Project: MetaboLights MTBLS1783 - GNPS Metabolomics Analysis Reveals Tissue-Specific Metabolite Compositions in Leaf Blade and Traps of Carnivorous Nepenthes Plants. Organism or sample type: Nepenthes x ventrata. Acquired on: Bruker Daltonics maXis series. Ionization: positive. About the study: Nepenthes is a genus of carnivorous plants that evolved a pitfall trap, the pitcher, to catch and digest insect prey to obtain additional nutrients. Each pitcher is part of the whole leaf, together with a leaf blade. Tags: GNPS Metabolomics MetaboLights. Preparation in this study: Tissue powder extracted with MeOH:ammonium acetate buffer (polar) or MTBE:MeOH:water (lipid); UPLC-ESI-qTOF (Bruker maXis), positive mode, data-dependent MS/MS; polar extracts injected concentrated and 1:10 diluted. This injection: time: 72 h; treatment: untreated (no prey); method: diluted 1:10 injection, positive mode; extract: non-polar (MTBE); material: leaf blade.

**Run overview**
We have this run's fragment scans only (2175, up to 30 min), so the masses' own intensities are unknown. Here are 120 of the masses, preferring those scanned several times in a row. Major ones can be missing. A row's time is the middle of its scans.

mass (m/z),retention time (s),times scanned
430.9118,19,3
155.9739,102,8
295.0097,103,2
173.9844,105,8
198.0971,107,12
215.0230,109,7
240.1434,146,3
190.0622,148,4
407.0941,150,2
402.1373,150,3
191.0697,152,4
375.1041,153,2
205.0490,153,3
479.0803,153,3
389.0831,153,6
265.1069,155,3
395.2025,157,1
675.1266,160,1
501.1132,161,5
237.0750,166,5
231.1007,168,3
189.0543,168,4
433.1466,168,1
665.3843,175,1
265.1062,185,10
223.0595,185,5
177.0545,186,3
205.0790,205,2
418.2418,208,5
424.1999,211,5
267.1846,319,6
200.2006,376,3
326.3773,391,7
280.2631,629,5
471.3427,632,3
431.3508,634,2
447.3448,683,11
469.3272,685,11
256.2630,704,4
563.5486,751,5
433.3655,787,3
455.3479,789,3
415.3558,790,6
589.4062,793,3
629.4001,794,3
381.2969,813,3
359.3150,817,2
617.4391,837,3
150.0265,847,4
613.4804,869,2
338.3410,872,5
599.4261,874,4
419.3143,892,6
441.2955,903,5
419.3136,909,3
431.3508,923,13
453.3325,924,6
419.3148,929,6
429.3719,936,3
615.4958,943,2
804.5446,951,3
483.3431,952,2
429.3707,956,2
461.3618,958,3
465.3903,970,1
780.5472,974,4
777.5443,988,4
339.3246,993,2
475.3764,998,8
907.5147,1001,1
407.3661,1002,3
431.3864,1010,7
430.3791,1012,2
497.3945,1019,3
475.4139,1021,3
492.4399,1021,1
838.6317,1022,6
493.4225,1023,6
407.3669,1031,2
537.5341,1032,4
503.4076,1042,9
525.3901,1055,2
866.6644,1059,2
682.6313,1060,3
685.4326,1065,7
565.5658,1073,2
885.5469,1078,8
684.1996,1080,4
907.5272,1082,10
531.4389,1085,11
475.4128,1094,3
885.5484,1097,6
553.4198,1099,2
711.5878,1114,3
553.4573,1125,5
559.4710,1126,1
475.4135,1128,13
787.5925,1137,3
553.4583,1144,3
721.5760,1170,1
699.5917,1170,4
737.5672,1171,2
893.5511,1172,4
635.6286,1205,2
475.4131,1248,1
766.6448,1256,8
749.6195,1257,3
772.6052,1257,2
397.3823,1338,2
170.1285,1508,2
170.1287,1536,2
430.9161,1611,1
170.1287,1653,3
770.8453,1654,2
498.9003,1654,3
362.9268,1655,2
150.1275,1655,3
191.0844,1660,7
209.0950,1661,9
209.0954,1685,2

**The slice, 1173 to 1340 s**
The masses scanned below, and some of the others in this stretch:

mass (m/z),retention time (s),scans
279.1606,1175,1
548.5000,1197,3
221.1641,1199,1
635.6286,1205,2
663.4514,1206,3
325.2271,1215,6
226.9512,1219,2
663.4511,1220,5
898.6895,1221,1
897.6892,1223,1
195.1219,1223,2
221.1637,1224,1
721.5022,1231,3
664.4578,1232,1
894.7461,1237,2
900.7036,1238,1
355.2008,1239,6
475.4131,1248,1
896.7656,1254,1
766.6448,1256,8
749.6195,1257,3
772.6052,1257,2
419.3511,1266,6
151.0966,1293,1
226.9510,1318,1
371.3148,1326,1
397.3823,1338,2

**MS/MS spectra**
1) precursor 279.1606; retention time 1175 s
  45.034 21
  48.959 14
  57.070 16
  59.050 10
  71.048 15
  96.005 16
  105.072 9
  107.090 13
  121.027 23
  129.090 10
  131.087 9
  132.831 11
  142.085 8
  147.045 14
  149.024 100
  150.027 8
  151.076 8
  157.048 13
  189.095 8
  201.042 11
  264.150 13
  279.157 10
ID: Small ions: 57.070 C4H9+, 45.034 C2H5O+. Formula: undetermined. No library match.

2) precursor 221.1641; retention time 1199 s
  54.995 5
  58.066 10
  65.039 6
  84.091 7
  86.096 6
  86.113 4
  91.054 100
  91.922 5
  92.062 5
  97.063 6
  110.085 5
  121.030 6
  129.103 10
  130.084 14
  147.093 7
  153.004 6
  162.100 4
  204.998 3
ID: C13H21N2O+; most likely C13H20N2O as [M+H]+. No structure assigned. This scan alone may not settle the call.
Fragment ions:
- 65.039 C5H5+
- 86.096 C5H12N+
- 91.054 C7H7+

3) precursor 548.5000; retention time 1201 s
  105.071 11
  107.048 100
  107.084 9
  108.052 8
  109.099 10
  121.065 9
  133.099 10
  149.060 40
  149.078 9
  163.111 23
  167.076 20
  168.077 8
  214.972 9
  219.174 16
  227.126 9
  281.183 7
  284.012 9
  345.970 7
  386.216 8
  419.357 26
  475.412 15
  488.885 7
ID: Small ions: 121.065 C8H9O+, 105.071 C8H9+. Tentative formulas, best first: C35H66NO3+ 0.28. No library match.

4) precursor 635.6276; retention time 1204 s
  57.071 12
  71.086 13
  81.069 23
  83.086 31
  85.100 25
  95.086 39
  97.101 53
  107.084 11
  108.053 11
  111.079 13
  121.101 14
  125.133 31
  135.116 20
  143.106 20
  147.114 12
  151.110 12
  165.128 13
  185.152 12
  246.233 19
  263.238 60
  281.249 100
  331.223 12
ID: Small ions: 135.116 C10H15+, 121.101 C9H13+, 97.101 C7H13+, 85.100 C6H13+, 81.069 C6H9+, 71.086 C5H11+, 57.071 C4H9+. Formula: undetermined. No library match.

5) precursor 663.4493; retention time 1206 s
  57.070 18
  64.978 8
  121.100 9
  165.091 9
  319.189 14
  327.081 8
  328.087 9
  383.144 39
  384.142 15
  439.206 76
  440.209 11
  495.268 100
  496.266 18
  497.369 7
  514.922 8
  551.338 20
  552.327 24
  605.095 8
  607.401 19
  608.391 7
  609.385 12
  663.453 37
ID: Small ions: 57.070 C4H9+. Formula: undetermined. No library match.

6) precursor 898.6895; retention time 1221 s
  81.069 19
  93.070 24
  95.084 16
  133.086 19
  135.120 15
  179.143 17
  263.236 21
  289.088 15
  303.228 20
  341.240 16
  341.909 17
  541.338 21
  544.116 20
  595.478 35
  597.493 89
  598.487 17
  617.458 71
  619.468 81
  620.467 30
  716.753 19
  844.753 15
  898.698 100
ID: Ion formula probably C57H94NaO6+. The selected precursor is its M+1 isotope peak.

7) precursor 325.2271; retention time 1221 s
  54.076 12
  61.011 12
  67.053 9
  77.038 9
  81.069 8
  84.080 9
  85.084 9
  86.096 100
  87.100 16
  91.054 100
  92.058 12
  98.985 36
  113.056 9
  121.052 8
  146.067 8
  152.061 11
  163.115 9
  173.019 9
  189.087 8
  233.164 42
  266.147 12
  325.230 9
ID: Likely Denatonium, CC[N+](CC)(CC(=O)Nc1c(C)cccc1C)Cc1ccccc1 (C21H29N2O, [M]+).
Fragment ions:
- 77.038 C6H5+ phenyl
- 81.069 C6H9+
- 84.080 C5H10N+
- 86.096 C5H12N+
- 91.054 C7H7+ benzyl/tropylium
- 152.061 C12H8+•
- 233.164 C14H21N2O+ (C7H8 lost)
- 325.230 C21H29N2O+ precursor
Structure candidates for C21H29N2O [M]+, most likely first:
- Denatonium, CC[N+](CC)(CC(=O)Nc1c(C)cccc1C)Cc1ccccc1: 84%
- not listed: 16%

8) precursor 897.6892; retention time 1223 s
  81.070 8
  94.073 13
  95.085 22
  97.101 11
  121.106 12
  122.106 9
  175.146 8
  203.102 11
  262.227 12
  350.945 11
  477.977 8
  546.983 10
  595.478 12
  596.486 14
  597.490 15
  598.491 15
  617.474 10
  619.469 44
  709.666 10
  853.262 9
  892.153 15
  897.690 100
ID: Ion formula probably C57H94NaO6+. This scan alone may not settle the call.
Fragment ions:
- 81.070 C6H9+
- 95.085 C7H11+
- 97.101 C7H13+
- 597.490 C39H65O4+
- 598.491 C37H67NaO4+•
- 897.690 C57H94NaO6+ precursor

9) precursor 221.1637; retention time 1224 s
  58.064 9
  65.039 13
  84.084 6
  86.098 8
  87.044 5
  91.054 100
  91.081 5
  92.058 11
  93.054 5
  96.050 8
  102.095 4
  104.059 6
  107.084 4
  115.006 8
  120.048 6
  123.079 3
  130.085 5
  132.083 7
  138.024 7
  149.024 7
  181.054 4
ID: C13H21N2O+; most likely C13H20N2O as [M+H]+. No structure assigned.
Fragment ions:
- 65.039 C5H5+
- 91.054 C7H7+

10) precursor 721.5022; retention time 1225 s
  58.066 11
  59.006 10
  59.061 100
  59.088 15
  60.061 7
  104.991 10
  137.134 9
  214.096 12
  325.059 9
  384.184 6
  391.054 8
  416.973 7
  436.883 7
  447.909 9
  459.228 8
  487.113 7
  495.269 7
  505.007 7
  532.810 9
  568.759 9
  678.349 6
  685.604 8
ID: Small ions: 59.061 C2H7N2+, 58.066 C3H8N+. Formula: undetermined. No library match.

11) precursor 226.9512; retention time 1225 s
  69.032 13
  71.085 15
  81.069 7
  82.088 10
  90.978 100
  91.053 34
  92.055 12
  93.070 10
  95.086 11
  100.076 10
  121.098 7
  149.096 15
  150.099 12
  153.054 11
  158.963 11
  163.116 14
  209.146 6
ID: Formula: undetermined. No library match.

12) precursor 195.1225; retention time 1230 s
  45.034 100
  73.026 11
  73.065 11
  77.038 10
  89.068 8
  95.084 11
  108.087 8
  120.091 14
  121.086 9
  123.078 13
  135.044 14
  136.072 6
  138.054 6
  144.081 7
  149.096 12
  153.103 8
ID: C8H19O5+; most likely C8H18O5 as [M+H]+. No structure assigned. This scan alone may not settle the call.
Fragment ions:
- 45.034 C2H5O+
- 73.065 C4H9O+
- 77.038 C6H5+
- 121.086 C5H13O3+ (C3H6O2 lost)

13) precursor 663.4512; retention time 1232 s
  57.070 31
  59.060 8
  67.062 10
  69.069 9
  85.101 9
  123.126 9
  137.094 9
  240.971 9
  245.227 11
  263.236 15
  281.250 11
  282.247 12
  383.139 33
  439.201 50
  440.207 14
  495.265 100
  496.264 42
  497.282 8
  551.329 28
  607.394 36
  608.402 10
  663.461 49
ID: [M+H]+ of C42H63O4P; a weak lead is Tris(2,4-di-tert-butylphenyl)phosphate, CC(C)(C)c1ccc(OP(=O)(Oc2ccc(C(C)(C)C)cc2C(C)(C)C)Oc2ccc(C(C)(C)C)cc2C(C)(C)C)c(C(C)(C)C)c1 or something close to it. Class: Organic phosphoric acids and derivatives.
Fragment ions:
- 57.070 C4H9+
- 69.069 C5H9+
- 85.101 C6H13+
- 245.227 C18H29+
- 263.236 C18H31O+
- 383.139 C22H24O4P+
- 439.201 C26H32O4P+
- 495.265 C30H40O4P+
- 497.282 C30H42O4P+
- 551.329 C34H48O4P+
Structure candidates for C42H63O4P [M+H]+, most likely first:
- Tris(2,4-di-tert-butylphenyl)phosphate, CC(C)(C)c1ccc(OP(=O)(Oc2ccc(C(C)(C)C)cc2C(C)(C)C)Oc2ccc(C(C)(C)C)cc2C(C)(C)C)c(C(C)(C)C)c1: 22%
- tris(2,6-ditert-butylphenyl) phosphate, CC(C)(C)c1cccc(C(C)(C)C)c1OP(=O)(Oc1c(C(C)(C)C)cccc1C(C)(C)C)Oc1c(C(C)(C)C)cccc1C(C)(C)C: 6%
- tris(2,3-ditert-butylphenyl) phosphate, CC(C)(C)c1cccc(OP(=O)(Oc2cccc(C(C)(C)C)c2C(C)(C)C)Oc2cccc(C(C)(C)C)c2C(C)(C)C)c1C(C)(C)C: 4%
- not listed: 68%

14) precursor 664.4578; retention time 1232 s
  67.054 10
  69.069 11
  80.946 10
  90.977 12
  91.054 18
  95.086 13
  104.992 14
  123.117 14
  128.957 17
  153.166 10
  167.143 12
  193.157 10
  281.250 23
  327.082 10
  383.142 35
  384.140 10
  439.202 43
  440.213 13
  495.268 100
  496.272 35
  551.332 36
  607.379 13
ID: Ion formula probably C42H64O4P+. The selected precursor is its M+1 isotope peak.

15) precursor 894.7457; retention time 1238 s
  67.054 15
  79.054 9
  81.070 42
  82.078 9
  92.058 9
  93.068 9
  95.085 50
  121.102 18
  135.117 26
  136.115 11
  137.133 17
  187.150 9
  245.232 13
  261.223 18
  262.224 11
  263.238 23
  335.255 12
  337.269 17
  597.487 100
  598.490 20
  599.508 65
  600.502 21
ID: Small ions: 135.117 C10H15+, 95.085 C7H11+, 81.070 C6H9+, 79.054 C6H7+, 67.054 C5H7+. Formula: undetermined. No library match.

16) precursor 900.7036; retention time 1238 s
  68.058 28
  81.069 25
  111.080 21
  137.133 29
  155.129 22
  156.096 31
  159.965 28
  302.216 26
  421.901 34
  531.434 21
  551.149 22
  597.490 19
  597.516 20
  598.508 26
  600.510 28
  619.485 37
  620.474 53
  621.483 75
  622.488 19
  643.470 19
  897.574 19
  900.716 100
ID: Ion formula probably C58H94NO6+. This scan alone may not settle the call.

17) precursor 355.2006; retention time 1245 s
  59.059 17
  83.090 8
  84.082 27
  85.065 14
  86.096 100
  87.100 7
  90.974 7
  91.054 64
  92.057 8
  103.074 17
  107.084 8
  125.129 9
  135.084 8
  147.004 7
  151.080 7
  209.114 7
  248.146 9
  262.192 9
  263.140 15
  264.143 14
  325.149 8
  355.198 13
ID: Small ions: 91.054 C7H7+, 86.096 C5H12N+, 84.082 C5H10N+. Commonly read as 91.054 (benzyl or tropylium), 86.096 (leucine or isoleucine immonium), 84.082 (lysine or pipecolate immonium), though other structures fit. Formula: undetermined. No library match.

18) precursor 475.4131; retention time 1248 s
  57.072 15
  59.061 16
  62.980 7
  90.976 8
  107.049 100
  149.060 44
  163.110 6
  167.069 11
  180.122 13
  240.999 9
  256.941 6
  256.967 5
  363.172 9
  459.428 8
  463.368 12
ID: Small ions: 59.061 C2H7N2+. Tentative formulas, best first: C31H55O3+ 0.43. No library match.

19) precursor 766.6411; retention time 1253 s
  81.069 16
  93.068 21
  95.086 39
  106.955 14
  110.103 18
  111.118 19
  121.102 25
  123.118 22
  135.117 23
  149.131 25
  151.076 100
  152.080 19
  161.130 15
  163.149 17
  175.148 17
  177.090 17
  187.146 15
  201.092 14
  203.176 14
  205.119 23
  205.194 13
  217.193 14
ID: Small ions: 163.149 C12H19+, 135.117 C10H15+, 123.118 C9H15+, 95.086 C7H11+, 81.069 C6H9+. Formula: undetermined. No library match.

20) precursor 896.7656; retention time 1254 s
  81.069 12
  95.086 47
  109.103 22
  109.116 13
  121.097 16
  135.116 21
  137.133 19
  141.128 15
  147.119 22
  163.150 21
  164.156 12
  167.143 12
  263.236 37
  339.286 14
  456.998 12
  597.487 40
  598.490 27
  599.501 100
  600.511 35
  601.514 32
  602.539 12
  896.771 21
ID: triacylglycerol; TG 54:6; C57H98O6; [M+NH4]+. Only the total of carbons and double bonds is known.
Fragment ions:
- 81.069 C6H9+
- 95.086 C7H11+
- 137.133 C10H17+
- 167.143 C11H19O+
- 263.236 C18H31O+
- 597.487 C39H65O4+
- 599.501 C39H67O4+
- 600.511 C39H68O4+•
- 602.539 C43H70O+•
- 896.771 C57H102NO6+ precursor

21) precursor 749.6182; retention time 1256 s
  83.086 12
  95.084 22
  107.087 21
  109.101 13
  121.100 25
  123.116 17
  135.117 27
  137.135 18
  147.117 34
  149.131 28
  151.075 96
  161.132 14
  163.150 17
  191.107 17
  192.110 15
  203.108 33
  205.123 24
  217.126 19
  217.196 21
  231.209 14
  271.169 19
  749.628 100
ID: Ion formula probably C53H81O2+. This scan alone may not settle the call.
Fragment ions:
- 83.086 C6H11+
- 109.101 C8H13+
- 135.117 C10H15+
- 147.117 C11H15+
- 149.131 C11H17+
- 151.075 C9H11O2+
- 161.132 C12H17+
- 191.107 C12H15O2+
- 205.123 C13H17O2+
- 231.209 C17H27+
- 271.169 C18H23O2+
- 749.628 C53H81O2+ precursor
Structure candidates for C53H80O2 [M+H]+, most likely first:
- Plastoquinone, CC(C)=CCCC(C)=CCCC(C)=CCCC(C)=CCCC(C)=CCCC(C)=CCCC(C)=CCCC(C)=CCCC(C)=CCC1=CC(=O)C(C)=C(C)C1=O: 15%
- CC(C)=CCCC(C)=CCCC(C)=CCCC(C)=CCCC(C)=CCCC=C(C)CCC(C)=CCCC(C)=CCCC(C)=CCC1=CC(=O)C(C)=C(C)C1=O: 3%
- not listed: 82%

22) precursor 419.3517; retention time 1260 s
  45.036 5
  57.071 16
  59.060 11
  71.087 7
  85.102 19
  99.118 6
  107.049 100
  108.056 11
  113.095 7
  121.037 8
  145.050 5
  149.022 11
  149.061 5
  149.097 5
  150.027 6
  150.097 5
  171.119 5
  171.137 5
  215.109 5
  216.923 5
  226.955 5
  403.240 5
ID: C27H47O3+; most likely C27H46O3 as [M+H]+. No structure assigned.
Fragment ions:
- 57.071 C4H9+
- 85.102 C6H13+
- 107.049 C7H7O+
- 113.095 C7H13O+
- 171.137 C10H19O2+
Structure candidates for C27H46O3 [M+H]+, most likely first:
- octadecyl 3-(4-hydroxyphenyl)propanoate, CCCCCCCCCCCCCCCCCCOC(=O)CCc1ccc(O)cc1: 15%
- nonadecyl 2-(4-hydroxyphenyl)acetate, CCCCCCCCCCCCCCCCCCCOC(=O)Cc1ccc(O)cc1: 8%
- 3-(4-hydroxyphenyl)propyl octadecanoate, CCCCCCCCCCCCCCCCCC(=O)OCCCc1ccc(O)cc1: 4%
- not listed: 73%

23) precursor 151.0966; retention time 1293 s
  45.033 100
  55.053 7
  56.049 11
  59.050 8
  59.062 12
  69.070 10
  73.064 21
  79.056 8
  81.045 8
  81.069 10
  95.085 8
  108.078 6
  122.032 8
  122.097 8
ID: Ion formula probably C6H15O4+.
Fragment ions:
- 45.033 C2H5O+
- 69.070 C5H9+
- 73.064 C4H9O+ (C2H6O3 lost)

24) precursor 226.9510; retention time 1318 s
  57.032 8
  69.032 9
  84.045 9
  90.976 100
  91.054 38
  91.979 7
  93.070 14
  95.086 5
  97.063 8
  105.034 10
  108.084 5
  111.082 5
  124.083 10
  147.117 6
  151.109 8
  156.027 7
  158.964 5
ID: Formula: undetermined. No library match.

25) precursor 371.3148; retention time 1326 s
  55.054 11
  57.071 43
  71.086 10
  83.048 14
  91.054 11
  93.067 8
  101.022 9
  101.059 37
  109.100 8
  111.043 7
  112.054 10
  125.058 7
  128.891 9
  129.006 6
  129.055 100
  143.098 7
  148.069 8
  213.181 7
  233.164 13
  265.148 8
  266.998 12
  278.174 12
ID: Composition C22H43O4+; not identified further.
Fragment ions:
- 55.054 C4H7+
- 57.071 C4H9+
- 71.086 C5H11+
- 83.048 C5H7O+
- 91.054 C7H7+
- 101.059 C5H9O2+
- 129.055 C6H9O3+

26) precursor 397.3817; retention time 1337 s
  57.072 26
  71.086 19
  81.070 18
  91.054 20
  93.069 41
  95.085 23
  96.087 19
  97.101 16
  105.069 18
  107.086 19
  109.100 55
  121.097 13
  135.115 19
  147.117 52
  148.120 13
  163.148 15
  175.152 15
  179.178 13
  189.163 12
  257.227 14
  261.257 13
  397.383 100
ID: Composition C29H49+; not identified further.
Fragment ions:
- 71.086 C5H11+
- 81.070 C6H9+
- 91.054 C7H7+
- 95.085 C7H11+
- 97.101 C7H13+
- 105.069 C8H9+
- 107.086 C8H11+
- 109.100 C8H13+
- 147.117 C11H15+
- 163.148 C12H19+
- 179.178 C13H23+
- 189.163 C14H21+
- 257.227 C19H29+
- 261.257 C19H33+
- 397.383 C29H49+ precursor

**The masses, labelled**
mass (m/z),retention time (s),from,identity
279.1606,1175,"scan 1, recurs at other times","unknown (perhaps background, or a peak's tail)"
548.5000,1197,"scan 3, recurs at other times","unknown (perhaps background, or a peak's tail)"
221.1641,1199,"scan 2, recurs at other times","probably C13H20N2O [M+H]+ (perhaps background, or a peak's tail)"
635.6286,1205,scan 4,unknown
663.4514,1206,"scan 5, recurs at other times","unknown (perhaps background, or a peak's tail)"
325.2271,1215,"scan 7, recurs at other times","likely Denatonium, C21H29N2O [M]+, usually a lab contaminant (perhaps background, or a peak's tail)"
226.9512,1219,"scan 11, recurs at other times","unknown (perhaps background, or a peak's tail)"
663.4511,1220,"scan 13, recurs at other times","tentatively Tris(2,4-di-tert-butylphenyl)phosphate or an isomer, C42H63O4P [M+H]+, usually a lab contaminant (perhaps background, or a peak's tail)"
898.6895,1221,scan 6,perhaps an isotope peak of C57H94NaO6+
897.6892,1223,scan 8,tentatively C57H94NaO6+
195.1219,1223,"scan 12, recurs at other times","probably C8H18O5 [M+H]+ (perhaps background, or a peak's tail)"
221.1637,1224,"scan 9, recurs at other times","probably C13H20N2O [M+H]+ (perhaps background, or a peak's tail)"
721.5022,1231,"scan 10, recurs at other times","unknown (perhaps background, or a peak's tail)"
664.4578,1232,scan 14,perhaps an isotope peak of C42H64O4P+
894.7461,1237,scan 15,unknown
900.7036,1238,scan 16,tentatively C58H94NO6+
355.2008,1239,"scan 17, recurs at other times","unknown (perhaps background, or a peak's tail)"
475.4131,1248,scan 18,unknown
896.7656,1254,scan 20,"TG 54:6, C57H98O6 [M+NH4]+"
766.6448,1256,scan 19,unknown
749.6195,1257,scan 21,tentatively C53H81O2+
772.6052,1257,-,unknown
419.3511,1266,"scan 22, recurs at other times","probably C27H46O3 [M+H]+ (perhaps background, or a peak's tail)"
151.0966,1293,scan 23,tentatively C6H15O4+
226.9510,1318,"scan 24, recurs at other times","unknown (perhaps background, or a peak's tail)"
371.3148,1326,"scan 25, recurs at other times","C22H43O4+ (perhaps background, or a peak's tail)"
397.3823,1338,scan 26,C29H49+